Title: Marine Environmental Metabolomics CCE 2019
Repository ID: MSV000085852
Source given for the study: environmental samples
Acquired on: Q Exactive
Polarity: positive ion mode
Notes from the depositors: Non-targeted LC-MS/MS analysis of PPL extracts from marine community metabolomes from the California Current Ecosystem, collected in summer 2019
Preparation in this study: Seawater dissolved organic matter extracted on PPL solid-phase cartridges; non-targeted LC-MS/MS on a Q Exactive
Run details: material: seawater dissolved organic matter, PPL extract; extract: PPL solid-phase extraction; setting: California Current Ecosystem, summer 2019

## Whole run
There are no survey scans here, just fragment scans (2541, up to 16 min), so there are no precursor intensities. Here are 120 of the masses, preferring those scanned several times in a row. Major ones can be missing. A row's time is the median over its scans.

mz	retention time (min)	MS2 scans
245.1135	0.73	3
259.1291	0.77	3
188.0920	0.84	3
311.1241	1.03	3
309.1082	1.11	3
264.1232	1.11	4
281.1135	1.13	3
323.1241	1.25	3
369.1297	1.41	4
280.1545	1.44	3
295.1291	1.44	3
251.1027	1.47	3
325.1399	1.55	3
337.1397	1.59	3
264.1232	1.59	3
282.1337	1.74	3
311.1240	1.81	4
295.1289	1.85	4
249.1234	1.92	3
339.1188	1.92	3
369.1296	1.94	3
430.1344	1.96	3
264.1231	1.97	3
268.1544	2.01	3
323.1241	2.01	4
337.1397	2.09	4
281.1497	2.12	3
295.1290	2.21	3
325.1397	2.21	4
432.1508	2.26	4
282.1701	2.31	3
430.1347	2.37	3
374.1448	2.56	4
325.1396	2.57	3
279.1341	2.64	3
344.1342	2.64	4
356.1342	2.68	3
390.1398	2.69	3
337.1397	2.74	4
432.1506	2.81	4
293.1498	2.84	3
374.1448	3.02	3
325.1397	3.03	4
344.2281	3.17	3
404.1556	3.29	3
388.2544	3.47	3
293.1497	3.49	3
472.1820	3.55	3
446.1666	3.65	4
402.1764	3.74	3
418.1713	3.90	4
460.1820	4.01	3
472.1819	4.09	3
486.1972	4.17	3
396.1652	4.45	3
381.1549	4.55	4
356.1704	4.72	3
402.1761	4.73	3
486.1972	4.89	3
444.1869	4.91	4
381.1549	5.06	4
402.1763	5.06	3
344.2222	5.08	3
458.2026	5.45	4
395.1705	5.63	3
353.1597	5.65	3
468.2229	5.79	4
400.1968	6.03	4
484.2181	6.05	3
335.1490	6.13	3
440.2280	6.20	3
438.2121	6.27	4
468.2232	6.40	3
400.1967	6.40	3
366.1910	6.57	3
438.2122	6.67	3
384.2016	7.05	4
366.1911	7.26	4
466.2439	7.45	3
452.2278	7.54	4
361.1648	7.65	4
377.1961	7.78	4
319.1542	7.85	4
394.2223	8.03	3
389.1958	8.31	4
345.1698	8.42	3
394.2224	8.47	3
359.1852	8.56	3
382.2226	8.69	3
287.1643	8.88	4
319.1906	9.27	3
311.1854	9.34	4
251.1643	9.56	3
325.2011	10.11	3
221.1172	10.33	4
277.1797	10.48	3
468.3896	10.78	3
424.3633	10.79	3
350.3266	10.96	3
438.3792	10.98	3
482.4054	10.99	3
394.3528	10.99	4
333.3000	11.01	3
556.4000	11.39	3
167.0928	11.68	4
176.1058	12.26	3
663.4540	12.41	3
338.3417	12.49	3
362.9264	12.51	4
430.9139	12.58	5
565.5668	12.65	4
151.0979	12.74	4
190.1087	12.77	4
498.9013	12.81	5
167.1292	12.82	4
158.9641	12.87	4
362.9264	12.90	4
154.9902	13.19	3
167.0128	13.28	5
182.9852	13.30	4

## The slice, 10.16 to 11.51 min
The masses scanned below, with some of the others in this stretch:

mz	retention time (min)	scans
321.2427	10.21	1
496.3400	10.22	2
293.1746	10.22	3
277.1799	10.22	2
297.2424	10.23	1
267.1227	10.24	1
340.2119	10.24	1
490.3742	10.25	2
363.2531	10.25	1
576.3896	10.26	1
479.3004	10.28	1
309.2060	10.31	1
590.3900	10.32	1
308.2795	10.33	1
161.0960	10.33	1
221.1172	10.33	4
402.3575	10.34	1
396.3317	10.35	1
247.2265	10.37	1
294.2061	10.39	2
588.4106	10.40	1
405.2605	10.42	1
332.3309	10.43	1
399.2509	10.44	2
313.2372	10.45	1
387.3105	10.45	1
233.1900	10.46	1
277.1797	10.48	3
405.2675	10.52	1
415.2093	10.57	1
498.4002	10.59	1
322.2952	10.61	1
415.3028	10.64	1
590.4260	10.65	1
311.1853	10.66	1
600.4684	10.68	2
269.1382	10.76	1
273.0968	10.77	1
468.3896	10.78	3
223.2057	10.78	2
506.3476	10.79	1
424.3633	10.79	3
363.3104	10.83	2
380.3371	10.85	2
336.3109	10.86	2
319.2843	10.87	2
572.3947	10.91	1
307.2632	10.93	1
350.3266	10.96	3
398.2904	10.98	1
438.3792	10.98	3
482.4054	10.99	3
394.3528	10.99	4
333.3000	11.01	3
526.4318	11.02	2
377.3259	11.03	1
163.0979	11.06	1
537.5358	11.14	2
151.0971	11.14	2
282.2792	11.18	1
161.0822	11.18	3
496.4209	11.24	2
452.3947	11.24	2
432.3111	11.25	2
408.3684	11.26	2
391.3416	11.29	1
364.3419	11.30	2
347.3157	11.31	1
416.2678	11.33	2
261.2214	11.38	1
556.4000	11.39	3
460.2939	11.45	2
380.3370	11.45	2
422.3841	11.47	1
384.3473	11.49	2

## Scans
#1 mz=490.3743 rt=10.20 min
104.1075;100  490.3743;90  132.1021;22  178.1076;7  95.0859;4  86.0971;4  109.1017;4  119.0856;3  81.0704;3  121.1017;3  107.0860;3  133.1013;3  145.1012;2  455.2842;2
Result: [M+H]+ of C26H51NO7; probably LDGCC 16:0, CCCCCCCCCCCCCCCC(=O)OCC(O)COC(OCC[N+](C)(C)C)C(=O)[O-] or a near isomer.

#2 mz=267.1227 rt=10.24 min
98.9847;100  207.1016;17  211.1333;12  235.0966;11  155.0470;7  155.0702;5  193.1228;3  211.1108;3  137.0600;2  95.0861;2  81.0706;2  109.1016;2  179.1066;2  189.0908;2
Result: Mass differences fit CH4O to 235.0966, C2H4O2 to 207.1016. Likely formula C14H18O5 ([M+H]+, ion C14H19O5+). Some main peaks are unassigned, so the spectrum may be mixed.

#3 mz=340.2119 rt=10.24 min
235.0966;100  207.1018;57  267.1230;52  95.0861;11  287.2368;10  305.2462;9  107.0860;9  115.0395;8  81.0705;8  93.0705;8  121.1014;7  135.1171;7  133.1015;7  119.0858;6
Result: Best ion formula, uncertain: C18H30NO5+. A better scan would help confirm this.

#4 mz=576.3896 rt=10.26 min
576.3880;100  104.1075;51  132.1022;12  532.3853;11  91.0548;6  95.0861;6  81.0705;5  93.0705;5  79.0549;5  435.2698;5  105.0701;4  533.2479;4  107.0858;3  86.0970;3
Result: By mass alone: 132.1022 C6H14NO2+, 104.1075 C5H14NO+, 95.0861 C7H11+, 91.0548 C7H7+, 81.0705 C6H9+. Often a marker: 104.1075 (choline); isomers are possible. Formula candidates: C33H54NO7+ 0.73.

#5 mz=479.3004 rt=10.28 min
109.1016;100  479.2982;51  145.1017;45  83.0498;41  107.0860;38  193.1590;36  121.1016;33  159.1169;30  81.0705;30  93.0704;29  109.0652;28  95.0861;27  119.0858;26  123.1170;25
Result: By mass alone: 159.1169 C12H15+, 121.1016 C9H13+, 109.1016 C8H13+, 107.0860 C8H11+, 83.0498 C5H7O+. Formula candidates: C27H43O7+ 0.88. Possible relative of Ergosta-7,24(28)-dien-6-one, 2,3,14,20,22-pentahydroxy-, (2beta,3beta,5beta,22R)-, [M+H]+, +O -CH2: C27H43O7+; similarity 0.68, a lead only.

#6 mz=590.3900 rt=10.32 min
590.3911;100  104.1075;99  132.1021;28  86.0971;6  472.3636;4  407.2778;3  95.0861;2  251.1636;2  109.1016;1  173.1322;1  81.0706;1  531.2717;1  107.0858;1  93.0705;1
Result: By mass alone: 132.1021 C6H14NO2+, 104.1075 C5H14NO+, 86.0971 C5H12N+. Often a marker: 104.1075 (choline); isomers are possible. Formula candidates: C30H56NO10+ 0.74.

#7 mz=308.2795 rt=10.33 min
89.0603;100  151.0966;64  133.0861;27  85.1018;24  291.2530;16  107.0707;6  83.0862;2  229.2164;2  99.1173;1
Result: Mass differences fit NH3 to 291.2530. Tentatively 2-[2-(2-decoxyethoxy)ethoxy]ethanol, CCCCCCCCCCOCCOCCOCCO or a related isomer (C16H34O4, [M+NH4]+). Class: Organooxygen compounds.

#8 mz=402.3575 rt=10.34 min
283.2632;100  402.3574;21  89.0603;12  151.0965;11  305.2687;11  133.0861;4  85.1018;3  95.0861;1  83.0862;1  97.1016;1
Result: Best ion formula, uncertain: C23H48NO4+.

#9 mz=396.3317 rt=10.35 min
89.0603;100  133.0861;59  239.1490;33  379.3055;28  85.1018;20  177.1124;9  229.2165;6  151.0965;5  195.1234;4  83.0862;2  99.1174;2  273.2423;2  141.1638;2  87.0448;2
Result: Mass differences fit NH3 to 379.3055. Tentatively 2-[2-[2-[2-(2-decoxyethoxy)ethoxy]ethoxy]ethoxy]ethanol, CCCCCCCCCCOCCOCCOCCOCCOCCO or a related isomer (C20H42O6, [M+NH4]+). Class: Organooxygen compounds.

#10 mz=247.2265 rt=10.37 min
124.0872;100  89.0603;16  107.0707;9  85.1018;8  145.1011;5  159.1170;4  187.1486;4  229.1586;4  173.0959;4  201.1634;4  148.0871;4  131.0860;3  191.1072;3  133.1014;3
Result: Likely formula C14H30O3 ([M+H]+, ion C14H31O3+).

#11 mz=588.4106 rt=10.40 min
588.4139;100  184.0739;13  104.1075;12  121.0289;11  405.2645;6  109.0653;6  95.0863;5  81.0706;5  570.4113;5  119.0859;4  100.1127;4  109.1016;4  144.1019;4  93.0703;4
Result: By mass alone: 119.0859 C9H11+, 109.0653 C7H9O+, 104.1075 C5H14NO+, 95.0863 C7H11+, 81.0706 C6H9+. Often a marker: 104.1075 (choline); isomers are possible.

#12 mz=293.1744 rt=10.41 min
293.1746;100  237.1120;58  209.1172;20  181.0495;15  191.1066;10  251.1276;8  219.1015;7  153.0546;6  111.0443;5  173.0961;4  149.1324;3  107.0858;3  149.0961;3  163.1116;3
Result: Mass differences fit C3H6 to 251.1276, C4H8 to 237.1120. Likely formula C17H24O4 ([M+H]+, ion C17H25O4+).

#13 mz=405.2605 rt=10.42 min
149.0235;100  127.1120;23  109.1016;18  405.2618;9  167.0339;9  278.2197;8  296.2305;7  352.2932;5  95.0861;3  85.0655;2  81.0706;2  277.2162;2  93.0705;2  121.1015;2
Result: Best ion formula, uncertain: C22H38NaO5+. Another ion of the same compound would help confirm this.

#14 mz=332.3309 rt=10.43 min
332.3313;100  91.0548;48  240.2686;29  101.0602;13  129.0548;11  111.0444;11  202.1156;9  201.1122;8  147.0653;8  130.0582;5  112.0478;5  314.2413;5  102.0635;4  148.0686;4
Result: The ion is C23H42N+. Class: Benzene and substituted derivatives. A better scan would help confirm this.

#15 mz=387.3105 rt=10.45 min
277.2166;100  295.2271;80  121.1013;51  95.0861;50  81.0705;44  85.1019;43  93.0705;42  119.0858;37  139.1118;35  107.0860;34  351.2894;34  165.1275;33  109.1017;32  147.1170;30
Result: Mass differences fit 2 H2O to 351.2894. By mass alone: 121.1013 C9H13+, 95.0861 C7H11+, 93.0705 C7H9+, 85.1019 C6H13+, 81.0705 C6H9+. Formula candidates: C22H43O5+ 0.84. Top candidate: [M+H]+ of C22H42O5.

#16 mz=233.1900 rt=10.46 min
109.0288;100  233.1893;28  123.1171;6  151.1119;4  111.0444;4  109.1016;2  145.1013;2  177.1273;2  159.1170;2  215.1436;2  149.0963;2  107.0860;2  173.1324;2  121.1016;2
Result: The ion is C16H25O+.

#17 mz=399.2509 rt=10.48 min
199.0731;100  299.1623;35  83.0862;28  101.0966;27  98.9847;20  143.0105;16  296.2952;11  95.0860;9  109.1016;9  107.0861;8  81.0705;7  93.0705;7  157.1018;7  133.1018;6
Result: Likely Tri(butoxyethyl)phosphate, CCCCOCCOP(=O)(OCCOCCCC)OCCOCCCC (C18H39O7P, [M+H]+). Class: Organic phosphoric acids and derivatives.
Possible structures for C18H39O7P [M+H]+ (probability): Tri(butoxyethyl)phosphate, CCCCOCCOP(=O)(OCCOCCCC)OCCOCCCC 87% | not listed 13%

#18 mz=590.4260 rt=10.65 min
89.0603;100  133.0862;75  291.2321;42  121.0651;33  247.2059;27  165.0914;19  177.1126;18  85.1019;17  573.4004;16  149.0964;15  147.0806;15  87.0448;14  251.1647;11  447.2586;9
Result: The ion is C31H60NO9+. Class: Phenol ethers.

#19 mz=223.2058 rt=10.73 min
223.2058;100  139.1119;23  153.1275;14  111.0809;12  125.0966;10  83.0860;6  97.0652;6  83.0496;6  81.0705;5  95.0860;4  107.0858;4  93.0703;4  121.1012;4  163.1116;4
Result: The ion is C15H27O+.

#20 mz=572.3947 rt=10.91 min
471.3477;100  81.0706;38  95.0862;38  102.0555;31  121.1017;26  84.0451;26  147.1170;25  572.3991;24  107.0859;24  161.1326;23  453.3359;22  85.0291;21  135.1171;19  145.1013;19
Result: The ion is C34H54NO6+.

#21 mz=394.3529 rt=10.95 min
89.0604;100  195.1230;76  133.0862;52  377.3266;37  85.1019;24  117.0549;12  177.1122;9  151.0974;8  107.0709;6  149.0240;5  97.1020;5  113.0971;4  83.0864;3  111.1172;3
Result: Likely formula C21H44O5 ([M+NH4]+, ion C21H48NO5+). Class: Organooxygen compounds.

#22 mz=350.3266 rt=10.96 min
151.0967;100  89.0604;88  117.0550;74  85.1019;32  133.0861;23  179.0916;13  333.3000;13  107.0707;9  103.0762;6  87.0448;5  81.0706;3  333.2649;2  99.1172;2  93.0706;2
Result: Likely formula C19H40O4 ([M+NH4]+, ion C19H44NO4+). Class: Organooxygen compounds.
Possible structures for C19H40O4 [M+NH4]+ (probability): 2-[2-(2-tridecoxyethoxy)ethoxy]ethanol, CCCCCCCCCCCCCOCCOCCOCCO 48% | not listed 52%

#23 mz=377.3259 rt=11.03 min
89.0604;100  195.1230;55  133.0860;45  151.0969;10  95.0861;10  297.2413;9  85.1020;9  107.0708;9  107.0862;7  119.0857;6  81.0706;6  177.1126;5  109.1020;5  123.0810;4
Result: Comes out with scan 21, and the two masses fit one molecule, C21H44O5, as [M+NH4]+ there and [M+H]+ here. Tentatively 2-[2-[2-(2-tridecoxyethoxy)ethoxy]ethoxy]ethanol, CCCCCCCCCCCCCOCCOCCOCCOCCO or a related isomer (C21H44O5, [M+H]+). Class: Organooxygen compounds.

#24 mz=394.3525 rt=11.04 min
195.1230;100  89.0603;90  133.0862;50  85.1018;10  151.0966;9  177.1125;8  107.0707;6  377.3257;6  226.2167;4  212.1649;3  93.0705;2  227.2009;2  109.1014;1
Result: Elutes with scan 23, and the two masses fit one molecule, C21H44O5, as [M+H]+ there and [M+NH4]+ here. The ion is then C21H48NO5+.
Possible structures for C21H44O5 [M+NH4]+ (probability): 2-[2-[2-(2-tridecoxyethoxy)ethoxy]ethoxy]ethanol, CCCCCCCCCCCCCOCCOCCOCCOCCO 13% | 2-[2-[2-(2-tridecan-7-yloxyethoxy)ethoxy]ethoxy]ethanol, CCCCCCC(CCCCCC)OCCOCCOCCOCCO 6% | CCCCCCCCCCCC(C)OCCOCCOCCOCCO (in silico) 4% | not listed 77%

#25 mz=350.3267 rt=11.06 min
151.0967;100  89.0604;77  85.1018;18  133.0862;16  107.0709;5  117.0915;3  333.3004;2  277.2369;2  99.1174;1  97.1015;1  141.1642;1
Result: Likely formula C19H40O4 ([M+NH4]+, ion C19H44NO4+). Class: Organooxygen compounds.
Possible structures for C19H40O4 [M+NH4]+ (probability): 2-[2-(2-tridecoxyethoxy)ethoxy]ethanol, CCCCCCCCCCCCCOCCOCCOCCO 50% | 2-[2-(2-tridecan-2-yloxyethoxy)ethoxy]ethanol, CCCCCCCCCCCC(C)OCCOCCOCCO 9% | not listed 41%

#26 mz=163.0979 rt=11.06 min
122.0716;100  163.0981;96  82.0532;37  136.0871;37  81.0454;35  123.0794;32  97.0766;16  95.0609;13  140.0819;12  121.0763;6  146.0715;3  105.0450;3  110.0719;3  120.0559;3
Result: The ion is C8H11N4+.

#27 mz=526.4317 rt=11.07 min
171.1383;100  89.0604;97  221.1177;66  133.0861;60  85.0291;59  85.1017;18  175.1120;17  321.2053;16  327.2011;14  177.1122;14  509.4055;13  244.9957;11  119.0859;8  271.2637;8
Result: Likely formula C27H56O8 ([M+NH4]+, ion C27H60NO8+). Class: Organooxygen compounds.

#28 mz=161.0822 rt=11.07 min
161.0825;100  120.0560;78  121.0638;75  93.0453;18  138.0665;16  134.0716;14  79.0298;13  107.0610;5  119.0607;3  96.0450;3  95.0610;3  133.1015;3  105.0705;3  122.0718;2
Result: The ion is C8H9N4+.

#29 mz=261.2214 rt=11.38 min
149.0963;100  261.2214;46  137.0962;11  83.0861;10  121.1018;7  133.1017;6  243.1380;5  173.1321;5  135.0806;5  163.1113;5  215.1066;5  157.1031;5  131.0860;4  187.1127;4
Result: The ion is C18H29O+.

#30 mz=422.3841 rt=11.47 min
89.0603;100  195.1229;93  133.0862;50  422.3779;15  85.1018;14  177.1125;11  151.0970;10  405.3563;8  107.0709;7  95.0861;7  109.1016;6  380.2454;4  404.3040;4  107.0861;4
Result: Likely formula C23H48O5 ([M+NH4]+, ion C23H52NO5+). Class: Organooxygen compounds.
Possible structures for C23H48O5 [M+NH4]+ (probability): 2-[2-[2-(2-pentadecoxyethoxy)ethoxy]ethoxy]ethanol, CCCCCCCCCCCCCCCOCCOCCOCCOCCO 52% | not listed 48%

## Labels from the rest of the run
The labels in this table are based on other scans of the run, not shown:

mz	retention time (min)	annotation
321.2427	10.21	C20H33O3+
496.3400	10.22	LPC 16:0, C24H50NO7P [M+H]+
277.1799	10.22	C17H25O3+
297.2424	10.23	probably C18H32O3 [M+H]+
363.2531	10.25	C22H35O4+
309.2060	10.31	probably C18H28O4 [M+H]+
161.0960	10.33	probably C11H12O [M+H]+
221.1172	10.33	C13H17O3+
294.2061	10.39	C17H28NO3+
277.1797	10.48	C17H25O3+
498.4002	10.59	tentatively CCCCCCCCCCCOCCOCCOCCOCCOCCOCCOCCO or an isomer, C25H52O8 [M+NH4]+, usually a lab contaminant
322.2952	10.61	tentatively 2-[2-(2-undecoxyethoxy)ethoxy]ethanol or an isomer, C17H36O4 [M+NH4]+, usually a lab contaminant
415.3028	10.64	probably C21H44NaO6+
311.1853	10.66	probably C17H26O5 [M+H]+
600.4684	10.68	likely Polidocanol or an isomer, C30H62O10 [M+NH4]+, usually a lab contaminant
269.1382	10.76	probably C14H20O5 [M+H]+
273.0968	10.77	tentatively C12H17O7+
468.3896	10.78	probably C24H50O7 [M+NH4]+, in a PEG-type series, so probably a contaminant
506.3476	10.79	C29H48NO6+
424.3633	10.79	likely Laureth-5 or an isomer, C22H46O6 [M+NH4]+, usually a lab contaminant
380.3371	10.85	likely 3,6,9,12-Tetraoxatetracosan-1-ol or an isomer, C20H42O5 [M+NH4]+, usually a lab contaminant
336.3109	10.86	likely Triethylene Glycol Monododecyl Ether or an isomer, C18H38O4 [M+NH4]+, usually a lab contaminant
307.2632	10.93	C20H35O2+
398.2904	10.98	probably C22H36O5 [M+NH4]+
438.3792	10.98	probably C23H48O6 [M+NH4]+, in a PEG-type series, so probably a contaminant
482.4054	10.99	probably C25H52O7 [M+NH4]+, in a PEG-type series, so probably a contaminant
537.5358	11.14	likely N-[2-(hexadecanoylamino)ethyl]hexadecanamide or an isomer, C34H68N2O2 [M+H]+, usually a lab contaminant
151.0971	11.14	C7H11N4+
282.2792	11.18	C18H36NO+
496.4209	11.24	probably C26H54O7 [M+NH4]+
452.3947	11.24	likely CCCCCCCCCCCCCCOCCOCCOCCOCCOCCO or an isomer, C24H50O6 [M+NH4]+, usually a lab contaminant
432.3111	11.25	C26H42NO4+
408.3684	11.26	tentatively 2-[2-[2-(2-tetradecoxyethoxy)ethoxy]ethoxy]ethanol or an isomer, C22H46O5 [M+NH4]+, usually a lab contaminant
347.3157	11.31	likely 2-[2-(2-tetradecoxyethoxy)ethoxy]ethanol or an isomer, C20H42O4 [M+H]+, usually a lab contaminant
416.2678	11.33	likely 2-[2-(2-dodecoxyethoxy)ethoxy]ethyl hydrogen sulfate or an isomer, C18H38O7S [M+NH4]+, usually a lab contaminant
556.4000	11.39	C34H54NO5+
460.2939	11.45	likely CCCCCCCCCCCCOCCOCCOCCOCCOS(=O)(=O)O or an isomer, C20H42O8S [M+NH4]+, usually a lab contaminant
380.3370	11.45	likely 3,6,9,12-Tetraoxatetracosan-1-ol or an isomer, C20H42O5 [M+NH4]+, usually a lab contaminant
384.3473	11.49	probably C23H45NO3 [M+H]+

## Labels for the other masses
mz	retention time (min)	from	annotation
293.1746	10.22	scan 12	probably C17H24O4 [M+H]+
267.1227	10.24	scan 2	probably C14H18O5 [M+H]+ (the spectrum may be mixed)
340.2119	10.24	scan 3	tentatively C18H30NO5+
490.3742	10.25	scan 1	likely LDGCC 16:0 or an isomer, C26H51NO7 [M+H]+
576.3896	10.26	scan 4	no label
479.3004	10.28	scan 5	no label
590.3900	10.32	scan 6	no label
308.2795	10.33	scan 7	tentatively 2-[2-(2-decoxyethoxy)ethoxy]ethanol or an isomer, C16H34O4 [M+NH4]+, usually a lab contaminant
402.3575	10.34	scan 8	tentatively C23H48NO4+
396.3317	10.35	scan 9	tentatively 2-[2-[2-[2-(2-decoxyethoxy)ethoxy]ethoxy]ethoxy]ethanol or an isomer, C20H42O6 [M+NH4]+, usually a lab contaminant
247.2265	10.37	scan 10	probably C14H30O3 [M+H]+
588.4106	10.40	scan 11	no label
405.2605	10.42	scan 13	tentatively C22H38NaO5+
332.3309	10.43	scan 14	probably C23H42N+
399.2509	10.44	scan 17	likely Tri(butoxyethyl)phosphate, C18H39O7P [M+H]+, usually a lab contaminant
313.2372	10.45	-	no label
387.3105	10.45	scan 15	no label
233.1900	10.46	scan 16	probably C16H25O+
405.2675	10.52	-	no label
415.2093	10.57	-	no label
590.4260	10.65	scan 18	C31H60NO9+, in a PEG-type series, so probably a contaminant
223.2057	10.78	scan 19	C15H27O+
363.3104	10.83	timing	probably [M+H]+ of the molecule that gives 380.3371 (likely 3,6,9,12-Tetraoxatetracosan-1-ol or an isomer), usually a lab contaminant
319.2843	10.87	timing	probably [M+H]+ of the molecule that gives 336.3109 (likely Triethylene Glycol Monododecyl Ether or an isomer), usually a lab contaminant
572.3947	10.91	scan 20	C34H54NO6+
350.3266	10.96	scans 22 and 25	probably C19H40O4 [M+NH4]+, in a PEG-type series, so probably a contaminant
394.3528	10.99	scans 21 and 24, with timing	probably [M+NH4]+ of the molecule that gives 377.3259 (C21H44O5), usually a lab contaminant
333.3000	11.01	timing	probably [M+H]+ of the molecule that gives 350.3266 (C19H40O4), in a PEG-type series, so probably a contaminant
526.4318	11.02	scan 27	probably C27H56O8 [M+NH4]+, in a PEG-type series, so probably a contaminant
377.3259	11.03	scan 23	tentatively 2-[2-[2-(2-tridecoxyethoxy)ethoxy]ethoxy]ethanol or an isomer, C21H44O5 [M+H]+, usually a lab contaminant
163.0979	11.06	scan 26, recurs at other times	C8H11N4+ (perhaps background, or a peak's tail)
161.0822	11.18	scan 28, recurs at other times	C8H9N4+ (perhaps background, or a peak's tail)
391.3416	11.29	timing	probably [M+H]+ of the molecule that gives 408.3684 (C22H46O5), usually a lab contaminant
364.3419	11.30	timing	probably [M+NH4]+ of the molecule that gives 347.3157 (likely 2-[2-(2-tetradecoxyethoxy)ethoxy]ethanol or an isomer), usually a lab contaminant
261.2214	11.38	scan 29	C18H29O+
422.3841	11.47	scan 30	probably C23H48O5 [M+NH4]+

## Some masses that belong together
- At 10.85 min, 2 masses probably come from one molecule, likely 3,6,9,12-Tetraoxatetracosan-1-ol or an isomer (C20H42O5), usually a lab contaminant: 380.3371 [M+NH4]+ and 363.3104 [M+H]+.
- At 10.86 min, 2 masses probably come from one molecule, likely Triethylene Glycol Monododecyl Ether or an isomer (C18H38O4), usually a lab contaminant: 336.3109 [M+NH4]+ and 319.2843 [M+H]+.
- At 10.96 min, 2 masses probably come from one molecule, C19H40O4, in a PEG-type series, so probably a contaminant: 350.3266 [M+NH4]+ and 333.3000 [M+H]+.
- At 11.03 min, 2 masses probably come from one molecule, tentatively 2-[2-[2-(2-tridecoxyethoxy)ethoxy]ethoxy]ethanol or an isomer (C21H44O5), usually a lab contaminant: 377.3259 [M+H]+ and 394.3528 [M+NH4]+.
- At 11.26 min, 2 masses probably come from one molecule, tentatively 2-[2-[2-(2-tetradecoxyethoxy)ethoxy]ethoxy]ethanol or an isomer (C22H46O5), usually a lab contaminant: 408.3684 [M+NH4]+ and 391.3416 [M+H]+.
- At 11.31 min, 2 masses probably come from one molecule, likely 2-[2-(2-tetradecoxyethoxy)ethoxy]ethanol or an isomer (C20H42O4), usually a lab contaminant: 347.3157 [M+H]+ and 364.3419 [M+NH4]+.